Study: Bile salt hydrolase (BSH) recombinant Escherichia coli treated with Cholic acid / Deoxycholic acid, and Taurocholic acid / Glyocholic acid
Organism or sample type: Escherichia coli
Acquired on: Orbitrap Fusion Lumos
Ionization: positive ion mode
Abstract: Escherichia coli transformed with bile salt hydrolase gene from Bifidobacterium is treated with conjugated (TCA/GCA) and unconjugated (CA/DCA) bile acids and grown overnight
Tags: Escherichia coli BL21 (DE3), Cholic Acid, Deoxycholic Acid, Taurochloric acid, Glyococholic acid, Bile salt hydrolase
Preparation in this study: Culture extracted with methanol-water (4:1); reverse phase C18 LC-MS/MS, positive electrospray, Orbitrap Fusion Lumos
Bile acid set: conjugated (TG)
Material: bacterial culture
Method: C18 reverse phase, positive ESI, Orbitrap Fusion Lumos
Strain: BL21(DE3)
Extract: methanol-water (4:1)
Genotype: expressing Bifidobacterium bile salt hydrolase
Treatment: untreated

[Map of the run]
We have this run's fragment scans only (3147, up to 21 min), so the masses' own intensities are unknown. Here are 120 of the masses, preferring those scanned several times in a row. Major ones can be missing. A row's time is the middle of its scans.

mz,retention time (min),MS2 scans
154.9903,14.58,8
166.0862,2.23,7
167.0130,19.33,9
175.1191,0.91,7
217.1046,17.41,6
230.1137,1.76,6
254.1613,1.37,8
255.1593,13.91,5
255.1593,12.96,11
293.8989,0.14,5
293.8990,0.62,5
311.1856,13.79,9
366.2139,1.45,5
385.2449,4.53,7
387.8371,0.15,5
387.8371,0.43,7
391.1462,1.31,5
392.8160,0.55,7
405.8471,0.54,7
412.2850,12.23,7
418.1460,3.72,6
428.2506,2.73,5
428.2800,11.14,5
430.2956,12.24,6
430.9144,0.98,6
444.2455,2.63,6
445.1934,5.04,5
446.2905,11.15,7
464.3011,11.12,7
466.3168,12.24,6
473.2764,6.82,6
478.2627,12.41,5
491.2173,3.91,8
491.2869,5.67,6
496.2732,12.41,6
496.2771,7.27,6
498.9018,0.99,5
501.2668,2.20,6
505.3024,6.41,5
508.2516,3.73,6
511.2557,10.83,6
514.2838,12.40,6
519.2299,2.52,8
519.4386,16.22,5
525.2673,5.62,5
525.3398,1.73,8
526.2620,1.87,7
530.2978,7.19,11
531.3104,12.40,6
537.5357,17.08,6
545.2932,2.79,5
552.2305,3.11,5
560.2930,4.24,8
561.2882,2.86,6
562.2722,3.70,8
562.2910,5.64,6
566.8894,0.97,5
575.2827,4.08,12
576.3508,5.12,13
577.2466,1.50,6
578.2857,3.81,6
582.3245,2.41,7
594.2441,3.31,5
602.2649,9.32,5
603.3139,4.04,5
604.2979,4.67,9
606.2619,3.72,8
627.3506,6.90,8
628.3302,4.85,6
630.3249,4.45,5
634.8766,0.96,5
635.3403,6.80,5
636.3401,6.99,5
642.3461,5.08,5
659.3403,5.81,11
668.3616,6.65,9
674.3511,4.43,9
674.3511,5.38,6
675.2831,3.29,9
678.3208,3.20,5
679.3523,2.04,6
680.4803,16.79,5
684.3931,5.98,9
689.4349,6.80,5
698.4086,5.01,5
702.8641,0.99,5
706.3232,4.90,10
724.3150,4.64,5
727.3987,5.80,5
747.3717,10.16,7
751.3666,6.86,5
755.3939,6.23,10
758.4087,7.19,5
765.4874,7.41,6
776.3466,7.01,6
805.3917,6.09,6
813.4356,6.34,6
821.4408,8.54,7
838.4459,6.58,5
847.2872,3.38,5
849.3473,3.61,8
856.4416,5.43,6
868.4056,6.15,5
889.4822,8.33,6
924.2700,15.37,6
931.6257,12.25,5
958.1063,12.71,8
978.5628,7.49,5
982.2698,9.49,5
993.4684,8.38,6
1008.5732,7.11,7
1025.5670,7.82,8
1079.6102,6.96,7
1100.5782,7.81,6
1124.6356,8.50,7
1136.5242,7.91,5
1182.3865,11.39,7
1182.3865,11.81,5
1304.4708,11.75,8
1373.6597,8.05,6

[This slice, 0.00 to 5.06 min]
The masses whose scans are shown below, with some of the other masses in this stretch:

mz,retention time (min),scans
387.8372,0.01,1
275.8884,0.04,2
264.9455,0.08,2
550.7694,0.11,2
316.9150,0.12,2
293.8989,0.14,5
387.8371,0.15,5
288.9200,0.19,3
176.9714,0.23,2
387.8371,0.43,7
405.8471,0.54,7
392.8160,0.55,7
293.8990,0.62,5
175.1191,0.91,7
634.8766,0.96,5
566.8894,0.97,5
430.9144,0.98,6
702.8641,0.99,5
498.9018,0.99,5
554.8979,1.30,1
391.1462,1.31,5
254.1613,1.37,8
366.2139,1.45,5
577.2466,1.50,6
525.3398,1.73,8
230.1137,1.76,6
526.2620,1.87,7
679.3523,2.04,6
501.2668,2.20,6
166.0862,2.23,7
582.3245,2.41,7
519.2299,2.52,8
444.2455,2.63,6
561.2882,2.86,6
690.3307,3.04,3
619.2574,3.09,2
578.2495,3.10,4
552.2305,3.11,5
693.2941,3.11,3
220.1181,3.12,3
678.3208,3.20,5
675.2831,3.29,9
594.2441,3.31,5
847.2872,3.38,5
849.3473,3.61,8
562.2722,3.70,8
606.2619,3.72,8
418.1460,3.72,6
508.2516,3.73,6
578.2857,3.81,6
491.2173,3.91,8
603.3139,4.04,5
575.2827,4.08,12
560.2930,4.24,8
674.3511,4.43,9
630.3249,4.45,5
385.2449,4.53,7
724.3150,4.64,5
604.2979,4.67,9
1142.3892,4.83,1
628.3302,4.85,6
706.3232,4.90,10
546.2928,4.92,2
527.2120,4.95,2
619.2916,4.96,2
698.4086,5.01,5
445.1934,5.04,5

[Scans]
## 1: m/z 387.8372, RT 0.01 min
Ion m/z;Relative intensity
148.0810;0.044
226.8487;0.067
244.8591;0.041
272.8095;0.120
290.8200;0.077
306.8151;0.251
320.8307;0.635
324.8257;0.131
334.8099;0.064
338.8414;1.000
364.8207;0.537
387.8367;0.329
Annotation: Reads as inorganic or metal-containing ion.

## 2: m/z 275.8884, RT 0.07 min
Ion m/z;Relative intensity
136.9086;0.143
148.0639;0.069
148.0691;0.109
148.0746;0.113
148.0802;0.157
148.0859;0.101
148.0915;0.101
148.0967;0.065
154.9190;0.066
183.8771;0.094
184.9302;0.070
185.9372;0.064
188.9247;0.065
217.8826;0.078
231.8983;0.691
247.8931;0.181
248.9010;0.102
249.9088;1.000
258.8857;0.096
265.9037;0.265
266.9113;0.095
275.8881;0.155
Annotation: Reads as inorganic or metal-containing ion.

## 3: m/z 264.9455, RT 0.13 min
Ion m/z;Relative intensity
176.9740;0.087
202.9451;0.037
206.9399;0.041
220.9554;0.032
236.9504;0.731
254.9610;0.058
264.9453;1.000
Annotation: Reads as inorganic or metal-containing ion.

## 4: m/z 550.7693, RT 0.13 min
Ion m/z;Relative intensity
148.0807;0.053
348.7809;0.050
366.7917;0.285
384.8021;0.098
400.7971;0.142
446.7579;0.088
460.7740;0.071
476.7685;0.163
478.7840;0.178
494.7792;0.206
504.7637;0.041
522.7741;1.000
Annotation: Reads as inorganic or metal-containing ion.

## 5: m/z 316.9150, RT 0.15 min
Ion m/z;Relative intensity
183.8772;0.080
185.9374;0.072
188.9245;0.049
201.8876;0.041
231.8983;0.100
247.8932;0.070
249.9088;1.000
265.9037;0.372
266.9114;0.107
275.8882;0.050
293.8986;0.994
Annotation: Reads as inorganic or metal-containing ion.

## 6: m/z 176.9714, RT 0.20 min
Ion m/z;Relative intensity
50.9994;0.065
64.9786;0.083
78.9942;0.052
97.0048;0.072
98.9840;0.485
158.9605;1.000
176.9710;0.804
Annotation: [M+H]+ of CH6O6P2; a weak lead is Medronic acid, O=P(O)(O)CP(=O)(O)O or something close to it. Class: Organic phosphonic acids and derivatives.
Possible structures for CH6O6P2 [M+H]+ (probability):
48% Medronic acid, O=P(O)(O)CP(=O)(O)O
52% not listed
Peaks:
m/z 97.0048 CH6O3P+ (loss of HPO3)
m/z 158.9605 CH5O5P2+ (loss of H2O)
m/z 176.9710 CH7O6P2+ (precursor)

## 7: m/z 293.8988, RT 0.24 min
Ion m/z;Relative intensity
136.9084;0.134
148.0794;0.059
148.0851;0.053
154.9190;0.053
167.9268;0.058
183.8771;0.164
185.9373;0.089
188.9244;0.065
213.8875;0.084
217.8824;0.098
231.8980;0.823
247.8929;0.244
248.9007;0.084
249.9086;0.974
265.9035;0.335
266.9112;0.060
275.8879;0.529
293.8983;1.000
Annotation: Reads as inorganic or metal-containing ion.

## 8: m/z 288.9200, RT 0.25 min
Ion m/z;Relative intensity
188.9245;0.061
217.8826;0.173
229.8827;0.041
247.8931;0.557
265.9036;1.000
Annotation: Reads as inorganic or metal-containing ion.

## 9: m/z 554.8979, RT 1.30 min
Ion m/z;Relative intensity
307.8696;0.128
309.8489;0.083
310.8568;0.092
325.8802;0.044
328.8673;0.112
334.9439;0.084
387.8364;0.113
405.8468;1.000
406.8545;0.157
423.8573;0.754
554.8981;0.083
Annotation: Reads as inorganic or metal-containing ion.

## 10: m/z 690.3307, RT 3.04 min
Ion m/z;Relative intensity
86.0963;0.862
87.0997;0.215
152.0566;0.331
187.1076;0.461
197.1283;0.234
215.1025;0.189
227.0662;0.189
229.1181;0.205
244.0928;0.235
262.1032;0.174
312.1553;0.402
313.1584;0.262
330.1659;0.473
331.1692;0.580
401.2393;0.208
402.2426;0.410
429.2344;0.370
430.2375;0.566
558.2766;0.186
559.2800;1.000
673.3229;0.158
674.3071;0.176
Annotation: C28H48N7O13+; most likely C28H47N7O13 as [M+H]+. No structure assigned. This scan alone may not settle the call.
Peaks:
m/z 86.0963 C5H12N+
m/z 152.0566 C5H6N5O+
m/z 187.1076 C8H15N2O3+
m/z 197.1283 C10H17N2O2+
m/z 215.1025 C9H15N2O4+
m/z 227.0662 C9H11N2O5+
m/z 229.1181 C10H17N2O4+
m/z 244.0928 C9H14N3O5+
m/z 262.1032 C9H16N3O6+
m/z 312.1553 C14H22N3O5+
m/z 313.1584 C23H21O+
m/z 330.1659 C14H24N3O6+
m/z 331.1692 C23H23O2+
m/z 401.2393 C18H33N4O6+
m/z 429.2344 C19H33N4O7+
m/z 558.2766 C24H40N5O10+

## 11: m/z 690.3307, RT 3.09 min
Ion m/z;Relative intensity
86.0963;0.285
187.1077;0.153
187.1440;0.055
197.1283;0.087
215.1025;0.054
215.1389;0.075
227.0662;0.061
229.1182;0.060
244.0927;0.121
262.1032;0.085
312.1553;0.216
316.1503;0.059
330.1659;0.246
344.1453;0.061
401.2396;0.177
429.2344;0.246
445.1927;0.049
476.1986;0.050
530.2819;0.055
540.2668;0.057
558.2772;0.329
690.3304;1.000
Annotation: C28H48N7O13+; most likely C28H47N7O13 as [M+H]+. No structure assigned.
Peaks:
m/z 86.0963 C5H12N+
m/z 187.1077 C8H15N2O3+
m/z 187.1440 C9H19N2O2+
m/z 197.1283 C10H17N2O2+
m/z 215.1025 C9H15N2O4+
m/z 215.1389 C10H19N2O3+
m/z 227.0662 C9H11N2O5+
m/z 229.1182 C10H17N2O4+
m/z 244.0927 C9H14N3O5+
m/z 262.1032 C9H16N3O6+
m/z 312.1553 C14H22N3O5+
m/z 316.1503 C13H22N3O6+
m/z 330.1659 C14H24N3O6+
m/z 401.2396 C18H33N4O6+
m/z 429.2344 C19H33N4O7+
m/z 445.1927 C18H29N4O9+
m/z 476.1986 C18H30N5O10+
m/z 530.2819 C23H40N5O9+
m/z 540.2668 C24H38N5O9+
m/z 558.2772 C24H40N5O10+
m/z 690.3304 C28H48N7O13+ (precursor)

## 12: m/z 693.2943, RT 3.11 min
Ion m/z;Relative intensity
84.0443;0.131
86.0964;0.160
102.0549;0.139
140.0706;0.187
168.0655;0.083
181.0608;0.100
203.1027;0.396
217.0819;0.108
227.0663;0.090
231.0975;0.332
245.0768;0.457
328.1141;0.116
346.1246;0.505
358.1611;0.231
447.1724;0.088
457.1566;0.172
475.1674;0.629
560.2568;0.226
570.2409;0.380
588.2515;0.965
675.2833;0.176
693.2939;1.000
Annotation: C27H45N6O15+; most likely C27H44N6O15 as [M+H]+. No structure assigned. Class: Carboxylic acids and derivatives.
Peaks:
m/z 84.0443 C4H6NO+
m/z 86.0964 C5H12N+
m/z 102.0549 C4H8NO2+
m/z 140.0706 C7H10NO2+
m/z 168.0655 C8H10NO3+
m/z 181.0608 C8H9N2O3+
m/z 203.1027 C8H15N2O4+
m/z 217.0819 C8H13N2O5+
m/z 227.0663 C9H11N2O5+
m/z 231.0975 C9H15N2O5+
m/z 245.0768 C9H13N2O6+
m/z 328.1141 C13H18N3O7+
m/z 346.1246 C13H20N3O8+
m/z 358.1611 C15H24N3O7+
m/z 447.1724 C17H27N4O10+
m/z 457.1566 C18H25N4O10+
m/z 475.1674 C18H27N4O11+
m/z 560.2568 C23H38N5O11+
m/z 570.2409 C24H36N5O11+
m/z 588.2515 C24H38N5O12+
m/z 675.2833 C27H43N6O14+ (loss of H2O)
m/z 693.2939 C27H45N6O15+ (precursor)

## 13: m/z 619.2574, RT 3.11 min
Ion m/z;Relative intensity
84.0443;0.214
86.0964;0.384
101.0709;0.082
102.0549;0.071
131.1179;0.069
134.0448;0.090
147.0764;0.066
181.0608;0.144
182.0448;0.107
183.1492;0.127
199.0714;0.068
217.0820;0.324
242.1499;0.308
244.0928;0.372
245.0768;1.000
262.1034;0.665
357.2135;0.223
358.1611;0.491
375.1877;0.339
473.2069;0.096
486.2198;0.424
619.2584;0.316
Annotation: C24H39N6O13+; most likely C24H38N6O13 as [M+H]+. No structure assigned. Class: Carboxylic acids and derivatives.
Possible structures for C24H38N6O13 [M+H]+ (probability):
18% CC(C)CC(NC(=O)C(CCC(=O)O)NC(=O)C(N)CC(=O)O)C(=O)NC(CCC(N)=O)C(=O)NC(CC(=O)O)C(=O)O (in silico)
82% not listed
Peaks:
m/z 84.0443 C4H6NO+
m/z 86.0964 C5H12N+
m/z 101.0709 C4H9N2O+
m/z 102.0549 C4H8NO2+
m/z 131.1179 C6H15N2O+
m/z 134.0448 C4H8NO4+
m/z 147.0764 C5H11N2O3+
m/z 181.0608 C8H9N2O3+
m/z 182.0448 C8H8NO4+
m/z 183.1492 C10H19N2O+
m/z 199.0714 C8H11N2O4+
m/z 217.0820 C8H13N2O5+
m/z 242.1499 C11H20N3O3+
m/z 244.0928 C9H14N3O5+
m/z 245.0768 C9H13N2O6+
m/z 262.1034 C9H16N3O6+
m/z 357.2135 C16H29N4O5+
m/z 358.1611 C15H24N3O7+
m/z 375.1877 C15H27N4O7+
m/z 486.2198 C20H32N5O9+
m/z 619.2584 C24H39N6O13+ (precursor)

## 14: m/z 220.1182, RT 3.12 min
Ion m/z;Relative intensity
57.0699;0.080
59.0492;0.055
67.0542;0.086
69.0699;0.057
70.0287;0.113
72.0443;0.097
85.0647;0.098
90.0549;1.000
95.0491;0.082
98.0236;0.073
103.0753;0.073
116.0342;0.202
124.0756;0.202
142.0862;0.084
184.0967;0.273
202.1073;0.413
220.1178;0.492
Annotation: pantothenic acid, C9H17NO5, [M+H]+, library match (level 2). SMILES OC(=O)CCNC(=O)C(O)C(C)(C)CO.
Peaks:
m/z 57.0699 C4H9+
m/z 59.0492 C3H7O+
m/z 67.0542 C5H7+
m/z 69.0699 C5H9+
m/z 70.0287 C3H4NO+
m/z 72.0443 C3H6NO+
m/z 85.0647 C5H9O+
m/z 90.0549 C3H8NO2+
m/z 95.0491 C6H7O+
m/z 98.0236 C4H4NO2+
m/z 103.0753 C5H11O2+ (piece *C(O)C(C)(C)CO)
m/z 116.0342 C4H6NO3+ (piece *C(=O)NCCC(=O)O)
m/z 124.0756 C7H10NO+
m/z 142.0862 C7H12NO2+ (loss of C2H6O3)
m/z 184.0967 C9H14NO3+ (loss of 2 H2O)
m/z 202.1073 C9H16NO4+ (loss of H2O)
m/z 220.1178 C9H18NO5+ (precursor)

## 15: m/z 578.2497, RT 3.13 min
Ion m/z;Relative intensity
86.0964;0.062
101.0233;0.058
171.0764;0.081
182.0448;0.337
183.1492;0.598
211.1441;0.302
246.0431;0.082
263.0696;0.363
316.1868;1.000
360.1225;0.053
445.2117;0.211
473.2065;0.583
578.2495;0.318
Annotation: C23H40N5O10S+; most likely C23H39N5O10S as [M+H]+. No structure assigned. Class: Polypeptides.
Possible structures for C23H39N5O10S [M+H]+ (probability):
17% CCC(C)C(NC(=O)C1CCCN1C(=O)C(CCS(C)=O)NC(=O)C(N)CC(=O)O)C(=O)NC(CO)C(=O)O (in silico)
3% CC(C)CC(NC(=O)C1CCCN1C(=O)C(CCS(C)=O)NC(=O)C(N)CC(=O)O)C(=O)NC(CO)C(=O)O (in silico)
80% not listed
Peaks:
m/z 86.0964 C5H12N+
m/z 101.0233 C4H5O3+
m/z 171.0764 C7H11N2O3+
m/z 182.0448 C8H8NO4+
m/z 183.1492 C10H19N2O+
m/z 211.1441 C11H19N2O2+
m/z 246.0431 C9H12NO5S+
m/z 316.1868 C14H26N3O5+
m/z 360.1225 C14H22N3O6S+
m/z 445.2117 C19H33N4O6S+
m/z 473.2065 C20H33N4O7S+
m/z 578.2495 C23H40N5O10S+ (precursor)

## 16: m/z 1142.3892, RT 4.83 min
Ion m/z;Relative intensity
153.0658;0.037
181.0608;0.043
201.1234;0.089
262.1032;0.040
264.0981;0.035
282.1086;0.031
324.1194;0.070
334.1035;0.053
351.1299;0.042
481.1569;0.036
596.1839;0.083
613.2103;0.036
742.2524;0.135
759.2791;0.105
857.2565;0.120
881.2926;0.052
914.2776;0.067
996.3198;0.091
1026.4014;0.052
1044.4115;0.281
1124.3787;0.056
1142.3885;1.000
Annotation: Mass differences fit H2O to 1124.3787, H3PO4 to 1044.4115. Small ions: 153.0658 C7H9N2O2+.

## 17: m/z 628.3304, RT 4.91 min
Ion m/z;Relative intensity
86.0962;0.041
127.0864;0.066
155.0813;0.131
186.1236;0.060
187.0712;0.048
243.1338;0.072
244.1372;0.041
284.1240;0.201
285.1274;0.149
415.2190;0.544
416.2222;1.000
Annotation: C27H46N7O10+; most likely C27H45N7O10 as [M+H]+. No structure assigned.
Possible structures for C27H45N7O10 [M+H]+ (probability):
8% CCC(C)C(NC(=O)C(CCC(=O)O)NC(=O)CNC(=O)C1CCCN1C(=O)C(NC(=O)C(N)CC(N)=O)C(C)C)C(=O)O (in silico)
3% CC(C)CC(NC(=O)C(CCC(=O)O)NC(=O)CNC(=O)C1CCCN1C(=O)C(NC(=O)C(N)CC(N)=O)C(C)C)C(=O)O (in silico)
89% not listed
Peaks:
m/z 86.0962 C5H12N+
m/z 127.0864 C6H11N2O+
m/z 155.0813 C7H11N2O2+
m/z 186.1236 C8H16N3O2+
m/z 187.0712 C7H11N2O4+
m/z 243.1338 C11H19N2O4+
m/z 284.1240 C12H18N3O5+
m/z 285.1274 C21H17O+
m/z 415.2190 C18H31N4O7+

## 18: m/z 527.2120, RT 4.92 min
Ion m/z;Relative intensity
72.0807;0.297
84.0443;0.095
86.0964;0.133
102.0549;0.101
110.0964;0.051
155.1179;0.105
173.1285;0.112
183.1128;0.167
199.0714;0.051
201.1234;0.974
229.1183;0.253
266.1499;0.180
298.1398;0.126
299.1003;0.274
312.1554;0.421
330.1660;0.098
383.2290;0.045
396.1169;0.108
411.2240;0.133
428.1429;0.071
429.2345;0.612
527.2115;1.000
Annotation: C19H36N4O11P+; most likely C19H35N4O11P as [M+H]+. No structure assigned.
Peaks:
m/z 72.0807 C4H10N+
m/z 84.0443 C4H6NO+
m/z 86.0964 C5H12N+
m/z 102.0549 C4H8NO2+
m/z 110.0964 C7H12N+
m/z 155.1179 C8H15N2O+
m/z 173.1285 C8H17N2O2+
m/z 183.1128 C9H15N2O2+
m/z 199.0714 C8H11N2O4+
m/z 201.1234 C9H17N2O3+
m/z 229.1183 C10H17N2O4+
m/z 266.1499 C13H20N3O3+
m/z 298.1398 C13H20N3O5+
m/z 299.1003 C9H20N2O7P+
m/z 312.1554 C14H22N3O5+
m/z 330.1660 C14H24N3O6+
m/z 383.2290 C18H31N4O5+
m/z 396.1169 C13H23N3O9P+
m/z 411.2240 C17H36N2O7P+
m/z 428.1429 C14H27N3O10P+ (loss of C5H9NO)
m/z 429.2345 C19H33N4O7+ (loss of H3PO4)
m/z 527.2115 C19H36N4O11P+ (precursor)

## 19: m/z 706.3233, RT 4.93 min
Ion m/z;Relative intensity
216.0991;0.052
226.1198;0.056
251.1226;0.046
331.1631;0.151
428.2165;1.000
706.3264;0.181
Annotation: C32H48N7O9S+; most likely C32H47N7O9S as [M+H]+. No structure assigned. Class: Polypeptides.
Possible structures for C32H47N7O9S [M+H]+ (probability):
19% CSCCC(N)C(=O)NC(Cc1ccccc1)C(=O)N1CCCC1C(=O)N1CCCC1C(=O)NC(CCC(N)=O)C(=O)NC(CO)C(=O)O (in silico)
81% not listed
Peaks:
m/z 216.0991 C9H10N7+
m/z 706.3264 C32H48N7O9S+ (precursor)

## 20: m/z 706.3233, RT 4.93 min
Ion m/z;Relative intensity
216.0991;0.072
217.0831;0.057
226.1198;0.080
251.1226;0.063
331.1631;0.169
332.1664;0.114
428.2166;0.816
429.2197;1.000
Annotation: C32H48N7O9S+; most likely C32H47N7O9S as [M+H]+. No structure assigned. Class: Polypeptides.
Possible structures for C32H47N7O9S [M+H]+ (probability):
19% CSCCC(N)C(=O)NC(Cc1ccccc1)C(=O)N1CCCC1C(=O)N1CCCC1C(=O)NC(CCC(N)=O)C(=O)NC(CO)C(=O)O (in silico)
81% not listed
Peaks:
m/z 216.0991 C9H10N7+
m/z 217.0831 C9H9N6O+
m/z 332.1664 C10H26N3O9+
m/z 429.2197 C24H33N2O3S+

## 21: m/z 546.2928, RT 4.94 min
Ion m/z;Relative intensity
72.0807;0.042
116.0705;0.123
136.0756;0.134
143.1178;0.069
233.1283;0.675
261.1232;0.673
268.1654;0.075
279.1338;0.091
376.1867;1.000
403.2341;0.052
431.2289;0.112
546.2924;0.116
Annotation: C27H40N5O7+; most likely C27H39N5O7 as [M+H]+. No structure assigned. Class: Polypeptides.
Possible structures for C27H39N5O7 [M+H]+ (probability):
9% CC(N)C(=O)NC(C(=O)N1CCCC1C(=O)NC(Cc1ccc(O)cc1)C(=O)N1CCCC1C(=O)O)C(C)C
3% CCC(C)C(NC(=O)CN)C(=O)N1CCCC1C(=O)NC(Cc1ccc(O)cc1)C(=O)N1CCCC1C(=O)O (in silico)
88% not listed
Peaks:
m/z 72.0807 C4H10N+
m/z 116.0705 C5H10NO2+
m/z 136.0756 C8H10NO+
m/z 143.1178 C7H15N2O+
m/z 233.1283 C13H17N2O2+
m/z 261.1232 C14H17N2O3+
m/z 268.1654 C13H22N3O3+
m/z 279.1338 C14H19N2O4+
m/z 376.1867 C19H26N3O5+
m/z 403.2341 C21H31N4O4+
m/z 431.2289 C22H31N4O5+
m/z 546.2924 C27H40N5O7+ (precursor)

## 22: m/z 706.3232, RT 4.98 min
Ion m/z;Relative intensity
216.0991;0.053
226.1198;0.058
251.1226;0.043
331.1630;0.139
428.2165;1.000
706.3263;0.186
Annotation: C32H48N7O9S+; most likely C32H47N7O9S as [M+H]+. No structure assigned. Class: Polypeptides.
Possible structures for C32H47N7O9S [M+H]+ (probability):
19% CSCCC(N)C(=O)NC(Cc1ccccc1)C(=O)N1CCCC1C(=O)N1CCCC1C(=O)NC(CCC(N)=O)C(=O)NC(CO)C(=O)O (in silico)
81% not listed
Peaks:
m/z 216.0991 C9H10N7+
m/z 706.3263 C32H48N7O9S+ (precursor)

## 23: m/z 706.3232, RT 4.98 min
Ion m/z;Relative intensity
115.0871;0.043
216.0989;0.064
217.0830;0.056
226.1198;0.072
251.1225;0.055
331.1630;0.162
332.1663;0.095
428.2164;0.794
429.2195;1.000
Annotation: C32H48N7O9S+; most likely C32H47N7O9S as [M+H]+. No structure assigned. Class: Polypeptides.
Possible structures for C32H47N7O9S [M+H]+ (probability):
19% CSCCC(N)C(=O)NC(Cc1ccccc1)C(=O)N1CCCC1C(=O)N1CCCC1C(=O)NC(CCC(N)=O)C(=O)NC(CO)C(=O)O (in silico)
81% not listed
Peaks:
m/z 115.0871 C5H11N2O+
m/z 216.0989 C9H10N7+
m/z 217.0830 C9H9N6O+
m/z 332.1663 C10H26N3O9+
m/z 429.2195 C24H33N2O3S+

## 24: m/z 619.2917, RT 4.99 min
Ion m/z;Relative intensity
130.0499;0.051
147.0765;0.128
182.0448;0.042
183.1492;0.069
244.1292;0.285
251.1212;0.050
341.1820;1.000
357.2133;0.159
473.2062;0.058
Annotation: C29H43N6O7S+; most likely C29H42N6O7S as [M+H]+. No structure assigned.
Possible structures for C29H42N6O7S [M+H]+ (probability):
22% CSCCC(N)C(=O)NC(Cc1ccccc1)C(=O)N1CCCC1C(=O)N1CCCC1C(=O)NC(CCC(N)=O)C(=O)O (in silico)
78% not listed
Peaks:
m/z 130.0499 C5H8NO3+
m/z 147.0765 C5H11N2O3+
m/z 182.0448 C8H8NO4+
m/z 183.1492 C10H19N2O+
m/z 244.1292 C10H18N3O4+
m/z 251.1212 C13H19N2OS+
m/z 341.1820 C15H25N4O5+
m/z 357.2133 C16H29N4O5+

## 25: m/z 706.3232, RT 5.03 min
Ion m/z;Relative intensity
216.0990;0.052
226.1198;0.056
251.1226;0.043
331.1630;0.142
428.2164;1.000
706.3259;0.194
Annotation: C32H48N7O9S+; most likely C32H47N7O9S as [M+H]+. No structure assigned. Class: Polypeptides.
Possible structures for C32H47N7O9S [M+H]+ (probability):
19% CSCCC(N)C(=O)NC(Cc1ccccc1)C(=O)N1CCCC1C(=O)N1CCCC1C(=O)NC(CCC(N)=O)C(=O)NC(CO)C(=O)O (in silico)
81% not listed
Peaks:
m/z 216.0990 C9H10N7+
m/z 706.3259 C32H48N7O9S+ (precursor)

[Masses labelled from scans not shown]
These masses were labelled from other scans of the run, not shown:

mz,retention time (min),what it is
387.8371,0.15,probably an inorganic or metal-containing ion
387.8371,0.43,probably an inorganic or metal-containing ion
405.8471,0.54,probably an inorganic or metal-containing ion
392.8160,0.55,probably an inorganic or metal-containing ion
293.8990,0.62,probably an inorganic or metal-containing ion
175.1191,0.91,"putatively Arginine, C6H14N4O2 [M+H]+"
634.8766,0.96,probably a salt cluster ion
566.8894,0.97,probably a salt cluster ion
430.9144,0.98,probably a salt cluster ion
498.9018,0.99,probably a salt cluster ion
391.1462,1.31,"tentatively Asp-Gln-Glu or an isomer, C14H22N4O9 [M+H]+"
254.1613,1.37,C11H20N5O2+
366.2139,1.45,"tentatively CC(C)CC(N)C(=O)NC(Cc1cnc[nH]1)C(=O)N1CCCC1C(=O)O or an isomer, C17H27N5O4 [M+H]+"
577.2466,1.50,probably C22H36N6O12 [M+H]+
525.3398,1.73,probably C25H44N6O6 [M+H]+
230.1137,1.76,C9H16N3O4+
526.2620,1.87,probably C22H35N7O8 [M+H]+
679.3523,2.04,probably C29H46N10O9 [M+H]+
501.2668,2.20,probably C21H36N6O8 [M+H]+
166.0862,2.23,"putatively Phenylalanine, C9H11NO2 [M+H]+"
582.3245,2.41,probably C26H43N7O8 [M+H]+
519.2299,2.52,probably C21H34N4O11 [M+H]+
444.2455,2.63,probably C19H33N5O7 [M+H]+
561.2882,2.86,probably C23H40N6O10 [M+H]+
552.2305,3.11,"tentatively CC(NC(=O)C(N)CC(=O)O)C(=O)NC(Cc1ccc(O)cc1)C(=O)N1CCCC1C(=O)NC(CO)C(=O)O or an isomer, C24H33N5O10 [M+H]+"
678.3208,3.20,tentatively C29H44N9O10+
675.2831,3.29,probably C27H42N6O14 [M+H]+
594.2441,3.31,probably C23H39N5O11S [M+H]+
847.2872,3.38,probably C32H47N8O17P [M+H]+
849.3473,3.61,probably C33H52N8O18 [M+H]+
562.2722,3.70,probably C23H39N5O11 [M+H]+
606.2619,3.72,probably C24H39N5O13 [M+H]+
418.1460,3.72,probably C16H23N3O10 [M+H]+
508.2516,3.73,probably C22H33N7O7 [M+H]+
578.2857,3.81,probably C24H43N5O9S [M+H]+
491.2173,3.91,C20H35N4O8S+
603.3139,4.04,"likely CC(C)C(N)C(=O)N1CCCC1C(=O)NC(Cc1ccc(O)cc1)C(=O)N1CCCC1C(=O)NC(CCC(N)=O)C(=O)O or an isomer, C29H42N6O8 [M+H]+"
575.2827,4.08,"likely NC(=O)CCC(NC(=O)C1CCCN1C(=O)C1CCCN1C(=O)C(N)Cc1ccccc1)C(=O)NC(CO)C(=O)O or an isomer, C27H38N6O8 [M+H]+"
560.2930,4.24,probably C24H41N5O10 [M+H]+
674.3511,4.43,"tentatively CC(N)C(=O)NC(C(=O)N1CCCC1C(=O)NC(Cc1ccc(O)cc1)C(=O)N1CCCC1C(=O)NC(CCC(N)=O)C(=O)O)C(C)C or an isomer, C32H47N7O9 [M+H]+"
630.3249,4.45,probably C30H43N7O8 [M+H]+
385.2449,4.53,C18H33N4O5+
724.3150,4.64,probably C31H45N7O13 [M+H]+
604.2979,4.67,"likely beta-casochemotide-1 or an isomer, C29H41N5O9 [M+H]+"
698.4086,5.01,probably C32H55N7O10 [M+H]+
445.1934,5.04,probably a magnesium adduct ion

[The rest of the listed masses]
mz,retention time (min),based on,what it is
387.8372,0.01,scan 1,probably an inorganic or metal-containing ion
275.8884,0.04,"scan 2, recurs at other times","probably an inorganic or metal-containing ion (perhaps background, or a peak's tail)"
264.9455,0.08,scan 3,probably an inorganic or metal-containing ion
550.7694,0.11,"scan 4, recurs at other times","probably an inorganic or metal-containing ion (perhaps background, or a peak's tail)"
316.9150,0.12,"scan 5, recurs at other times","probably an inorganic or metal-containing ion (perhaps background, or a peak's tail)"
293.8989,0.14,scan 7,probably an inorganic or metal-containing ion
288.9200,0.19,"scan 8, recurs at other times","probably an inorganic or metal-containing ion (perhaps background, or a peak's tail)"
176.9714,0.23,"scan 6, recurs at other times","tentatively Medronic acid or an isomer, CH6O6P2 [M+H]+ (perhaps background, or a peak's tail)"
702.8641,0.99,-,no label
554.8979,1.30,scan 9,probably an inorganic or metal-containing ion
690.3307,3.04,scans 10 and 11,probably C28H47N7O13 [M+H]+
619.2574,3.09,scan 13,probably C24H38N6O13 [M+H]+
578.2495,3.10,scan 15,probably C23H39N5O10S [M+H]+
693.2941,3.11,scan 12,probably C27H44N6O15 [M+H]+
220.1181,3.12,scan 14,"putatively pantothenic acid, C9H17NO5 [M+H]+"
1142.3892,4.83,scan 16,no label
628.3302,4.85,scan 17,probably C27H45N7O10 [M+H]+
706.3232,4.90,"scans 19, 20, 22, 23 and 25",probably C32H47N7O9S [M+H]+
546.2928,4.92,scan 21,probably C27H39N5O7 [M+H]+
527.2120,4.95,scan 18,probably C19H35N4O11P [M+H]+
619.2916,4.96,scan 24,probably C29H42N6O7S [M+H]+